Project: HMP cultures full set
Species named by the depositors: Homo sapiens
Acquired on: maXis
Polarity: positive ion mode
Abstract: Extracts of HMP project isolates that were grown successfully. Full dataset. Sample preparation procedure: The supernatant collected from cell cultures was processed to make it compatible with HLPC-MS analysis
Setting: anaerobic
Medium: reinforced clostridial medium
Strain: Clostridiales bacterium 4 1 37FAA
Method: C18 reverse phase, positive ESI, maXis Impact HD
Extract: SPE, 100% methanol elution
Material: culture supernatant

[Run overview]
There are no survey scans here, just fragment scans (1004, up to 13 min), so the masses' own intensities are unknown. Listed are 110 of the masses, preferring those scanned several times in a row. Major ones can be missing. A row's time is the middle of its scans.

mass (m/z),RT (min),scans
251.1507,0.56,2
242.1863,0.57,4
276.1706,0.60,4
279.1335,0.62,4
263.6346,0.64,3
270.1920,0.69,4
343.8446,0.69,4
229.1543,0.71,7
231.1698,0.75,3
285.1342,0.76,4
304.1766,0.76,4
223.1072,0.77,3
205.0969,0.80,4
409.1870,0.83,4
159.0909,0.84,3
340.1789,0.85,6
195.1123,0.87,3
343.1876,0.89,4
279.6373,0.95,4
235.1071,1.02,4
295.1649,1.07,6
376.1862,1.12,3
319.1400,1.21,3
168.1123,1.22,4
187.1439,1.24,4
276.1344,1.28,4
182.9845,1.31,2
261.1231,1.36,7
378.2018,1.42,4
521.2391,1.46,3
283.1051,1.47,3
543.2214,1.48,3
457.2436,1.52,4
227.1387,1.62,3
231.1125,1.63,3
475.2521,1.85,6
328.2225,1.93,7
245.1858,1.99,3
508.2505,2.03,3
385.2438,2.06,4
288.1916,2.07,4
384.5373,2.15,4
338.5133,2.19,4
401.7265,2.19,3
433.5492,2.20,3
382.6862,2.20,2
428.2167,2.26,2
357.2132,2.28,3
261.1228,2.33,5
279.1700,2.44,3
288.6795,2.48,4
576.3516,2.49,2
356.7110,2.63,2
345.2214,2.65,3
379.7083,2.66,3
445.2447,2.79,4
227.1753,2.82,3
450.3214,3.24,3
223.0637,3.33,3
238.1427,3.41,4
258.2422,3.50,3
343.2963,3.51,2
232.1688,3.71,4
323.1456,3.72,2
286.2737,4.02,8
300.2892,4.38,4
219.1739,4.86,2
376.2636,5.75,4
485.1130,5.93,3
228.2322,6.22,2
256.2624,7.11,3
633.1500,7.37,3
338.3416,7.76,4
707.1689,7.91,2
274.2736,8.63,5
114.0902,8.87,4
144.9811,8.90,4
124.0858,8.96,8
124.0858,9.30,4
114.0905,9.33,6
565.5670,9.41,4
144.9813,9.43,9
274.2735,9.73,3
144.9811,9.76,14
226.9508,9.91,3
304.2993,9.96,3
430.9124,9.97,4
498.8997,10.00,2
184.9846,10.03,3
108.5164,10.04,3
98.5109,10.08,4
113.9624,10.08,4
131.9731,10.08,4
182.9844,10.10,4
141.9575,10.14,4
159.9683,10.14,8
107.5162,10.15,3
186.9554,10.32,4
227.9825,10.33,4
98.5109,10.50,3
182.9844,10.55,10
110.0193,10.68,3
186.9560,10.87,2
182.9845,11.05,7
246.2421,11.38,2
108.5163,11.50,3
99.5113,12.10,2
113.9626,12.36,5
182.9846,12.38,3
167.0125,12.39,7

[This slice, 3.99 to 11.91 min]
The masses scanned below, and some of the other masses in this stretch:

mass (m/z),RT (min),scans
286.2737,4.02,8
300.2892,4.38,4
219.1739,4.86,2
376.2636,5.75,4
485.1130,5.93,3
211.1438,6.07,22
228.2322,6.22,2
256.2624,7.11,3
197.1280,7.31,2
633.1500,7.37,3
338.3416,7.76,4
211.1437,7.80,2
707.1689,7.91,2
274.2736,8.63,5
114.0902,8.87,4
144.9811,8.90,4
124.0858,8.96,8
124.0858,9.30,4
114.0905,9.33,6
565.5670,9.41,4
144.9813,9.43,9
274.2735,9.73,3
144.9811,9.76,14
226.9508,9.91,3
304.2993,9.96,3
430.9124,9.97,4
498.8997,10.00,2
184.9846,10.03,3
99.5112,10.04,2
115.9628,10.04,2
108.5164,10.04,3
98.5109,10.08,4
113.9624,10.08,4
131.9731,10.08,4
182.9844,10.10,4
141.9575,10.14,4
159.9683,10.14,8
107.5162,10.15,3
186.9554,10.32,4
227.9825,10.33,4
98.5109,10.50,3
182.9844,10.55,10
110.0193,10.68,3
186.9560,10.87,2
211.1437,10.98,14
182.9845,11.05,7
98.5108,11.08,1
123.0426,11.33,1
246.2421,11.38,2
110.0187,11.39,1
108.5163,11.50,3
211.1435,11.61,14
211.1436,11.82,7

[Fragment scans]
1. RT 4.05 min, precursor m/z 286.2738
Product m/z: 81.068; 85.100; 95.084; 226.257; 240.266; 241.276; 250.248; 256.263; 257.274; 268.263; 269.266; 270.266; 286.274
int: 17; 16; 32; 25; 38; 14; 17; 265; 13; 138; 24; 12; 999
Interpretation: Likely formula C17H35NO2 ([M+H]+, ion C17H36NO2+). (p = 0.84).
Peak formulas, by exact mass: 81.068 C6H9+; 85.100 C6H13+; 95.084 C7H11+; 240.266 C16H34N+ loss of CH2O2; 256.263 C16H34NO+ loss of CH2O; 268.263 C17H34NO+ loss of H2O; 286.274 C17H36NO2+ precursor
Ranked candidates for C17H35NO2 [M+H]+: 3-dehydro-15-methylhexadecasphinganine, CC(C)CCCCCCCCCCCC(=O)C(N)CO: 0.15; 2-amino-1-hydroxyheptadecan-3-one, CCCCCCCCCCCCCCC(=O)C(N)CO: 0.07; none of these: 0.78

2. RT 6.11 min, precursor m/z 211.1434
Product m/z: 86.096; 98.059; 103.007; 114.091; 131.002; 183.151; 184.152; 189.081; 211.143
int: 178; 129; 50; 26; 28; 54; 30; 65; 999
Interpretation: Likely formula C11H18N2O2 ([M+H]+, ion C11H19N2O2+). (p = 0.96). Class: Carboxylic acids and derivatives.
Peak formulas, by exact mass: 86.096 C5H12N+ loss of C6H7NO2; 98.059 C5H8NO+ loss of C6H11NO; 114.091 C6H12NO+ loss of C5H7NO; 211.143 C11H19N2O2+ precursor
Ranked candidates for C11H18N2O2 [M+H]+: Cyclo(proline-leucine), CC(C)CC1NC(=O)C2CCCN2C1=O: 0.34; CCCCC1NC(=O)C2CCCN2C1=O: 0.04; none of these: 0.62

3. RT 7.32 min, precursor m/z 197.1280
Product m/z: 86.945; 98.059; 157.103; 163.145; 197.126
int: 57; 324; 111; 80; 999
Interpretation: Likely formula C10H16N2O2 ([M+H]+, ion C10H17N2O2+). (p = 0.91).
Peak formulas, by exact mass: 98.059 C5H8NO+ loss of C5H9NO; 197.126 C10H17N2O2+ precursor
Ranked candidates for C10H16N2O2 [M+H]+: Akodionine, CC(C)C1NC(=O)N2C(=O)CCCC12: 0.12; none of these: 0.88

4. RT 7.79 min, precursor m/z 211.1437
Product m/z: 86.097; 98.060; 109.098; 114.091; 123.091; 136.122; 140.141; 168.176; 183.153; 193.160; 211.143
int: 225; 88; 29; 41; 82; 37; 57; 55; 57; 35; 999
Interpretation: Likely formula C11H18N2O2 ([M+H]+, ion C11H19N2O2+). (p = 0.95).
Peak formulas, by exact mass: 86.097 C5H12N+ loss of C6H7NO2; 98.060 C5H8NO+ loss of C6H11NO; 114.091 C6H12NO+ loss of C5H7NO; 123.091 C7H11N2+ loss of C4H8O2; 211.143 C11H19N2O2+ precursor
Ranked candidates for C11H18N2O2 [M+H]+: Cyclo(proline-leucine), CC(C)CC1NC(=O)C2CCCN2C1=O: 0.37; CCCCC1NC(=O)C2CCCN2C1=O: 0.07; none of these: 0.56

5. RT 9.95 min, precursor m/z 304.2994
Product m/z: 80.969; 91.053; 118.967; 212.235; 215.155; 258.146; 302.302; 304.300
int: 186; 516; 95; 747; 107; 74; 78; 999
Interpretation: The ion is C21H38N+. (p = 1.00). Class: Benzene and substituted derivatives.
Peak formulas, by exact mass: 91.053 C7H7+; 212.235 C14H30N+ loss of C7H8; 304.300 C21H38N+ precursor

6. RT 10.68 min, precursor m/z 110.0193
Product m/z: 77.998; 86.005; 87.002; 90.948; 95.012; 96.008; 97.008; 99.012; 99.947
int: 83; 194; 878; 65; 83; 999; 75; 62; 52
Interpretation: Likely inorganic or metal-containing ion. (p = 0.81)

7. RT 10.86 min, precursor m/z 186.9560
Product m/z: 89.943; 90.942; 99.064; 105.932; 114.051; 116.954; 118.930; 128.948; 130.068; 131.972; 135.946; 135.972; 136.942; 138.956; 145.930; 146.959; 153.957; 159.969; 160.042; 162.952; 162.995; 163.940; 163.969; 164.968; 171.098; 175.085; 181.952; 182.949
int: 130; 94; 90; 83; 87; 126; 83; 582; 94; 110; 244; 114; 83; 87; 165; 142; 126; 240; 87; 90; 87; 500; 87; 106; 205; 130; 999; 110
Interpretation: Likely inorganic or metal-containing ion. This scan alone may not settle the call. (p = 0.78)

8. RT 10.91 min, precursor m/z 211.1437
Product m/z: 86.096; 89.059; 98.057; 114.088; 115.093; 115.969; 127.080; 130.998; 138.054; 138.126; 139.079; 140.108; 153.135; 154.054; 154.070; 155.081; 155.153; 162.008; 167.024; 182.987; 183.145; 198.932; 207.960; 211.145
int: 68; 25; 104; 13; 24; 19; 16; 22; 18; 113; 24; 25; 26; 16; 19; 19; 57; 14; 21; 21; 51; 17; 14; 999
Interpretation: [M+H]+ of C11H18N2O2; a weak lead is Cyclo(proline-leucine), CC(C)CC1NC(=O)C2CCCN2C1=O or something close to it.

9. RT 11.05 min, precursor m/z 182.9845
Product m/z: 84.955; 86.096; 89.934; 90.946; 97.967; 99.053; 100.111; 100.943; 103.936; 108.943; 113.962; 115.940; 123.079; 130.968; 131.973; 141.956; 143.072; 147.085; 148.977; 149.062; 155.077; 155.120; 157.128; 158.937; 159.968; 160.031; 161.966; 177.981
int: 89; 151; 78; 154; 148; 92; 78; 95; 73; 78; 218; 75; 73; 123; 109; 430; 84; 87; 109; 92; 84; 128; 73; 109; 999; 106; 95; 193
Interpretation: Likely inorganic or metal-containing ion. This scan alone may not settle the call. (p = 0.78)

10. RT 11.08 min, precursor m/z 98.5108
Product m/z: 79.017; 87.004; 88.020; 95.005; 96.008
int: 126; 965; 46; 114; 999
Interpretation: No formula scored well. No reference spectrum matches.

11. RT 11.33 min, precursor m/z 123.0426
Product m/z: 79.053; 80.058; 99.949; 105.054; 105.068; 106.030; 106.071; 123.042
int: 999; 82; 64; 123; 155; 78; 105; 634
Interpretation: Precursor loses CO2 to 79.053. No formula scored well. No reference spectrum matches.

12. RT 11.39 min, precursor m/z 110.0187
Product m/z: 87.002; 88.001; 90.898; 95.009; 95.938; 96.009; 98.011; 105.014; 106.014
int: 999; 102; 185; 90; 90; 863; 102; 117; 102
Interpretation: Likely inorganic or metal-containing ion. This scan alone may not settle the call. (p = 0.79)

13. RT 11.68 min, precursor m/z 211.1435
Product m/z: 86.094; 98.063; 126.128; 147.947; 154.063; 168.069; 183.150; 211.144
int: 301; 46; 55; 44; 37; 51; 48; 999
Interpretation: Likely formula C11H18N2O2 ([M+H]+, ion C11H19N2O2+).

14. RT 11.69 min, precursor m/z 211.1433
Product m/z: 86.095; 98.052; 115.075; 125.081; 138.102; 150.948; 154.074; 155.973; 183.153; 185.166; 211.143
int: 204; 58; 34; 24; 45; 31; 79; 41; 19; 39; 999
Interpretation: Tentative composition C11H19N2O2+. (p = 0.52).
Peak formulas, by exact mass: 86.095 C5H12N+ loss of C6H7NO2; 115.075 C6H11O2+ loss of C5H8N2; 154.074 C7H10N2O2+•; 211.143 C11H19N2O2+ precursor

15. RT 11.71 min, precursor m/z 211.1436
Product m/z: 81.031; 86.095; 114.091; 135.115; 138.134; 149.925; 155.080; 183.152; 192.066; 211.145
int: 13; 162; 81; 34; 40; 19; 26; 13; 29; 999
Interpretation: Precursor loses C4H8 to 155.080. Candidate ion formulas, none certain: C11H19N2O2+ 0.56. Top candidate: [M+H]+ of C11H18N2O2. Under C11H19N2O2+: fragment formulas: 155.080 C7H11N2O2+, 135.115 C10H15+, 114.091 C6H12NO+, 86.095 C5H12N+. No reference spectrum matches.

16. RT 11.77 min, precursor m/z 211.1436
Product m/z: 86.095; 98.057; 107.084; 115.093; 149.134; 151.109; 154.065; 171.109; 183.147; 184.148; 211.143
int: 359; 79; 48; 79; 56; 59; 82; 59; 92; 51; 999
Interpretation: Likely formula C11H18N2O2 ([M+H]+, ion C11H19N2O2+).

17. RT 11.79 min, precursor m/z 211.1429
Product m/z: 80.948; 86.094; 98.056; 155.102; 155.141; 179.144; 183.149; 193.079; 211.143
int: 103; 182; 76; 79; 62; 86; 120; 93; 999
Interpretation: The ion is C11H19N2O2+. This scan alone may not settle the call.

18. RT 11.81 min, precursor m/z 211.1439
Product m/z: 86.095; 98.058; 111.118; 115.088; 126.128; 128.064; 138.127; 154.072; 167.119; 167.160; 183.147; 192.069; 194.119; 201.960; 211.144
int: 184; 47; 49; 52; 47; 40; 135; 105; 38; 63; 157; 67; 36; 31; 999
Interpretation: [M+H]+ of C11H18N2O2; a weak lead is Cyclo(proline-leucine), CC(C)CC1NC(=O)C2CCCN2C1=O or something close to it. (p = 0.63).
Peak formulas, by exact mass: 86.095 C5H12N+ loss of C6H7NO2; 126.128 C8H16N+ loss of C3H3NO2; 138.127 C9H16N+ loss of C2H3NO2; 154.072 C7H10N2O2+•; 183.147 C10H19N2O+ loss of CO; 211.144 C11H19N2O2+ precursor
Ranked candidates for C11H18N2O2 [M+H]+: Cyclo(proline-leucine), CC(C)CC1NC(=O)C2CCCN2C1=O: 0.43; CCCCC1NC(=O)C2CCCN2C1=O: 0.08; none of these: 0.49

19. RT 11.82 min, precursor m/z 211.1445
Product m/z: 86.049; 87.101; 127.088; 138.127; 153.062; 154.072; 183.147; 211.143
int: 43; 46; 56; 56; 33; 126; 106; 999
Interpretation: Likely formula C11H18N2O2 ([M+H]+, ion C11H19N2O2+). (p = 0.75).
Peak formulas, by exact mass: 138.127 C9H16N+ loss of C2H3NO2; 154.072 C7H10N2O2+•; 183.147 C10H19N2O+ loss of CO; 211.143 C11H19N2O2+ precursor
Ranked candidates for C11H18N2O2 [M+H]+: Cyclo(proline-leucine), CC(C)CC1NC(=O)C2CCCN2C1=O: 0.27; none of these: 0.73

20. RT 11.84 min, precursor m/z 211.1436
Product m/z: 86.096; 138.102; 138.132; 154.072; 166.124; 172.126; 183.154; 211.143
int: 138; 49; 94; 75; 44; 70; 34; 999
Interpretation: Likely formula C11H18N2O2 ([M+H]+, ion C11H19N2O2+).

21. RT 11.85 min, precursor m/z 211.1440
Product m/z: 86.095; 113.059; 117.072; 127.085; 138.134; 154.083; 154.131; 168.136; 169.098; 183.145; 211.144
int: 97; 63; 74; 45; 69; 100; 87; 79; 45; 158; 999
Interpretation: Likely formula C11H18N2O2 ([M+H]+, ion C11H19N2O2+).

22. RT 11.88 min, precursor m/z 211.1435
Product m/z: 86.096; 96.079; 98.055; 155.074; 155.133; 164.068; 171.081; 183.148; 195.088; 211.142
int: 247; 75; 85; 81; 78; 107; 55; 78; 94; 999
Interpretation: Likely formula C11H18N2O2 ([M+H]+, ion C11H19N2O2+).

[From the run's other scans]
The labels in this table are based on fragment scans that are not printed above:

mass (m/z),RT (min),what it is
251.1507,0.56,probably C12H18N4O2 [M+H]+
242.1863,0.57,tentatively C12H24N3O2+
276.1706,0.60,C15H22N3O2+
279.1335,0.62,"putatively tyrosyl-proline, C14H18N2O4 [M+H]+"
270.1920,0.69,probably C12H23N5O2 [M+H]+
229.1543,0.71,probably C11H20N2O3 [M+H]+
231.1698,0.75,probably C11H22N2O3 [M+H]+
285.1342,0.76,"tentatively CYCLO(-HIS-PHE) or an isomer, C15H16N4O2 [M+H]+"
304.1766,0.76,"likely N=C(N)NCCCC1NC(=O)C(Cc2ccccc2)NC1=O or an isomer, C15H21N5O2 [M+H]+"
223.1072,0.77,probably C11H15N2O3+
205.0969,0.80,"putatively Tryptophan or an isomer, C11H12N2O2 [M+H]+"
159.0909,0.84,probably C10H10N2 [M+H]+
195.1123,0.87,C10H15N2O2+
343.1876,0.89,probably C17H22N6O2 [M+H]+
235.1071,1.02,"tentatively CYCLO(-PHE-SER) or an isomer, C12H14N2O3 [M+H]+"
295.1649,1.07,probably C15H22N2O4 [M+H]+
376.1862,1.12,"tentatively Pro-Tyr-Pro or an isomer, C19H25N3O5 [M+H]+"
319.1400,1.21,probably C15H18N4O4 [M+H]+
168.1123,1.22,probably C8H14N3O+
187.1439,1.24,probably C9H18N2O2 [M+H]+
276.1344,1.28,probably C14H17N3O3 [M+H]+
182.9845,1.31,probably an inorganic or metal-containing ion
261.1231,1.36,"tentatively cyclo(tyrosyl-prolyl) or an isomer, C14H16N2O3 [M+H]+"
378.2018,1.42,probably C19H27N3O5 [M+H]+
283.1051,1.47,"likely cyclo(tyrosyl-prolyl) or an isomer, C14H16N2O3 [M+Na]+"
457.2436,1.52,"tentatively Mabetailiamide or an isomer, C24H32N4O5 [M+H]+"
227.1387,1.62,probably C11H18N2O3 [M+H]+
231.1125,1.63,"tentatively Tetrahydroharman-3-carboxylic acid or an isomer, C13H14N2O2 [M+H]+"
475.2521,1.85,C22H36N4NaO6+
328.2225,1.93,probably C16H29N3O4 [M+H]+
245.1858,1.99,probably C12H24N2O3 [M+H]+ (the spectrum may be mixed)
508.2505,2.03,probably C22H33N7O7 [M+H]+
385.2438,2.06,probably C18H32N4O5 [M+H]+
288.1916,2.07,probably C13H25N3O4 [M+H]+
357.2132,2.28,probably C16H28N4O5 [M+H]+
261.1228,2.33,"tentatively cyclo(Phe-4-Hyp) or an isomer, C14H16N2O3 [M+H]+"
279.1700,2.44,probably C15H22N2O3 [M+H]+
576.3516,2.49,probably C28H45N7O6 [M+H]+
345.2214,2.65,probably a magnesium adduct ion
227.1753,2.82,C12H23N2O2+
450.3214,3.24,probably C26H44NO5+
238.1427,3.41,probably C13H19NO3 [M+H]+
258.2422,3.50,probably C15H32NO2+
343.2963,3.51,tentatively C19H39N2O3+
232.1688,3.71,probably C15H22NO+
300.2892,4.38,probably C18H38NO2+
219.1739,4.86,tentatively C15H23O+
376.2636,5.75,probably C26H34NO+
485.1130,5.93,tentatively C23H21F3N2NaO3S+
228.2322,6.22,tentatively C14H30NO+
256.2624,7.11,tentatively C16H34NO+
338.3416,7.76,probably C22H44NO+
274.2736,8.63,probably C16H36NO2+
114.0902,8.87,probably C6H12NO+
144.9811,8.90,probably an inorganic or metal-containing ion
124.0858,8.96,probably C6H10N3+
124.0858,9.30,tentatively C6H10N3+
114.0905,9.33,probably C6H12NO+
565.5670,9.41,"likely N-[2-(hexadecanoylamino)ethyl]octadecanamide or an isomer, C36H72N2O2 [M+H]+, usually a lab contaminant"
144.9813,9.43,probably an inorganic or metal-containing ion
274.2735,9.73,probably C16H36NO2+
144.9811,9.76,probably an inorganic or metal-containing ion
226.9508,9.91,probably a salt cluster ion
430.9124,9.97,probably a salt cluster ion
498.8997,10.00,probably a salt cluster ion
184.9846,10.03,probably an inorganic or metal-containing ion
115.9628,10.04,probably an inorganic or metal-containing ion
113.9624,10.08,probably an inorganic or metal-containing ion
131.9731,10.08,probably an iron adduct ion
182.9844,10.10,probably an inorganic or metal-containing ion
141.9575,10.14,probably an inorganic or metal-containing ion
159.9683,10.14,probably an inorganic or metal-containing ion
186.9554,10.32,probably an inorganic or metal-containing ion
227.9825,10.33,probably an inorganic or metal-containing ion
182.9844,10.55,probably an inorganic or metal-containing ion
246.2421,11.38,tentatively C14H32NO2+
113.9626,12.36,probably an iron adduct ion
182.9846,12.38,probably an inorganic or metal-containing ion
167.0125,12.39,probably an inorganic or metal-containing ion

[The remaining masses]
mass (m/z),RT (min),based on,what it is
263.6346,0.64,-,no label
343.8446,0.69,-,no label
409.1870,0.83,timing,probably [2M+H]+ of the molecule that gives 205.0969 (putatively Tryptophan or an isomer)
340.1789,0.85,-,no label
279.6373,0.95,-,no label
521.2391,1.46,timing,probably [2M+H]+ of the molecule that gives 283.1051 (likely cyclo(tyrosyl-prolyl) or an isomer)
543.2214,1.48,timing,probably [2M+Na]+ of the molecule that gives 283.1051 (likely cyclo(tyrosyl-prolyl) or an isomer)
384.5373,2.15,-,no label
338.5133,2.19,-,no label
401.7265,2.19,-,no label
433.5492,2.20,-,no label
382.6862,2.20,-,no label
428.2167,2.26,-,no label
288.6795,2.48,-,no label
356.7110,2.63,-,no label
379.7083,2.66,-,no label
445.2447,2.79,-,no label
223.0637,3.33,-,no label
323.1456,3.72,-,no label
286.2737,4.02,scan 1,probably C17H35NO2 [M+H]+
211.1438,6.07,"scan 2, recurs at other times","probably C11H18N2O2 [M+H]+ (perhaps background, or a peak's tail)"
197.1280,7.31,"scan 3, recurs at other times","probably C10H16N2O2 [M+H]+ (perhaps background, or a peak's tail)"
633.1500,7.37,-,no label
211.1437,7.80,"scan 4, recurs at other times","probably C11H18N2O2 [M+H]+ (perhaps background, or a peak's tail)"
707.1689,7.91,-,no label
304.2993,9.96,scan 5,C21H38N+
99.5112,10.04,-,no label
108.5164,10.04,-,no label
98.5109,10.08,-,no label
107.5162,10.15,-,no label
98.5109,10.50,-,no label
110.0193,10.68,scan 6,probably an inorganic or metal-containing ion
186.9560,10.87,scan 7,probably an inorganic or metal-containing ion
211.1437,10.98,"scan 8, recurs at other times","tentatively Cyclo(proline-leucine) or an isomer, C11H18N2O2 [M+H]+ (perhaps background, or a peak's tail)"
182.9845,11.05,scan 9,probably an inorganic or metal-containing ion
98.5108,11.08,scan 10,no label
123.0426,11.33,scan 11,no label
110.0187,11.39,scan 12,probably an inorganic or metal-containing ion
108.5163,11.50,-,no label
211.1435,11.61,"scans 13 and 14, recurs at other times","probably C11H18N2O2 [M+H]+ (perhaps background, or a peak's tail)"
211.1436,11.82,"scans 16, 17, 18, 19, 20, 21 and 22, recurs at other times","tentatively Cyclo(proline-leucine) or an isomer, C11H18N2O2 [M+H]+ (perhaps background, or a peak's tail)"
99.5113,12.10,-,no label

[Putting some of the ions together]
- At 0.80 min, 2 masses probably come from one molecule, putatively Tryptophan or an isomer (C11H12N2O2): 205.0969 [M+H]+ and 409.1870 [2M+H]+.
- At 1.47 min, 3 masses probably come from one molecule, likely cyclo(tyrosyl-prolyl) or an isomer (C14H16N2O3): 283.1051 [M+Na]+, 521.2391 [2M+H]+ and 543.2214 [2M+Na]+.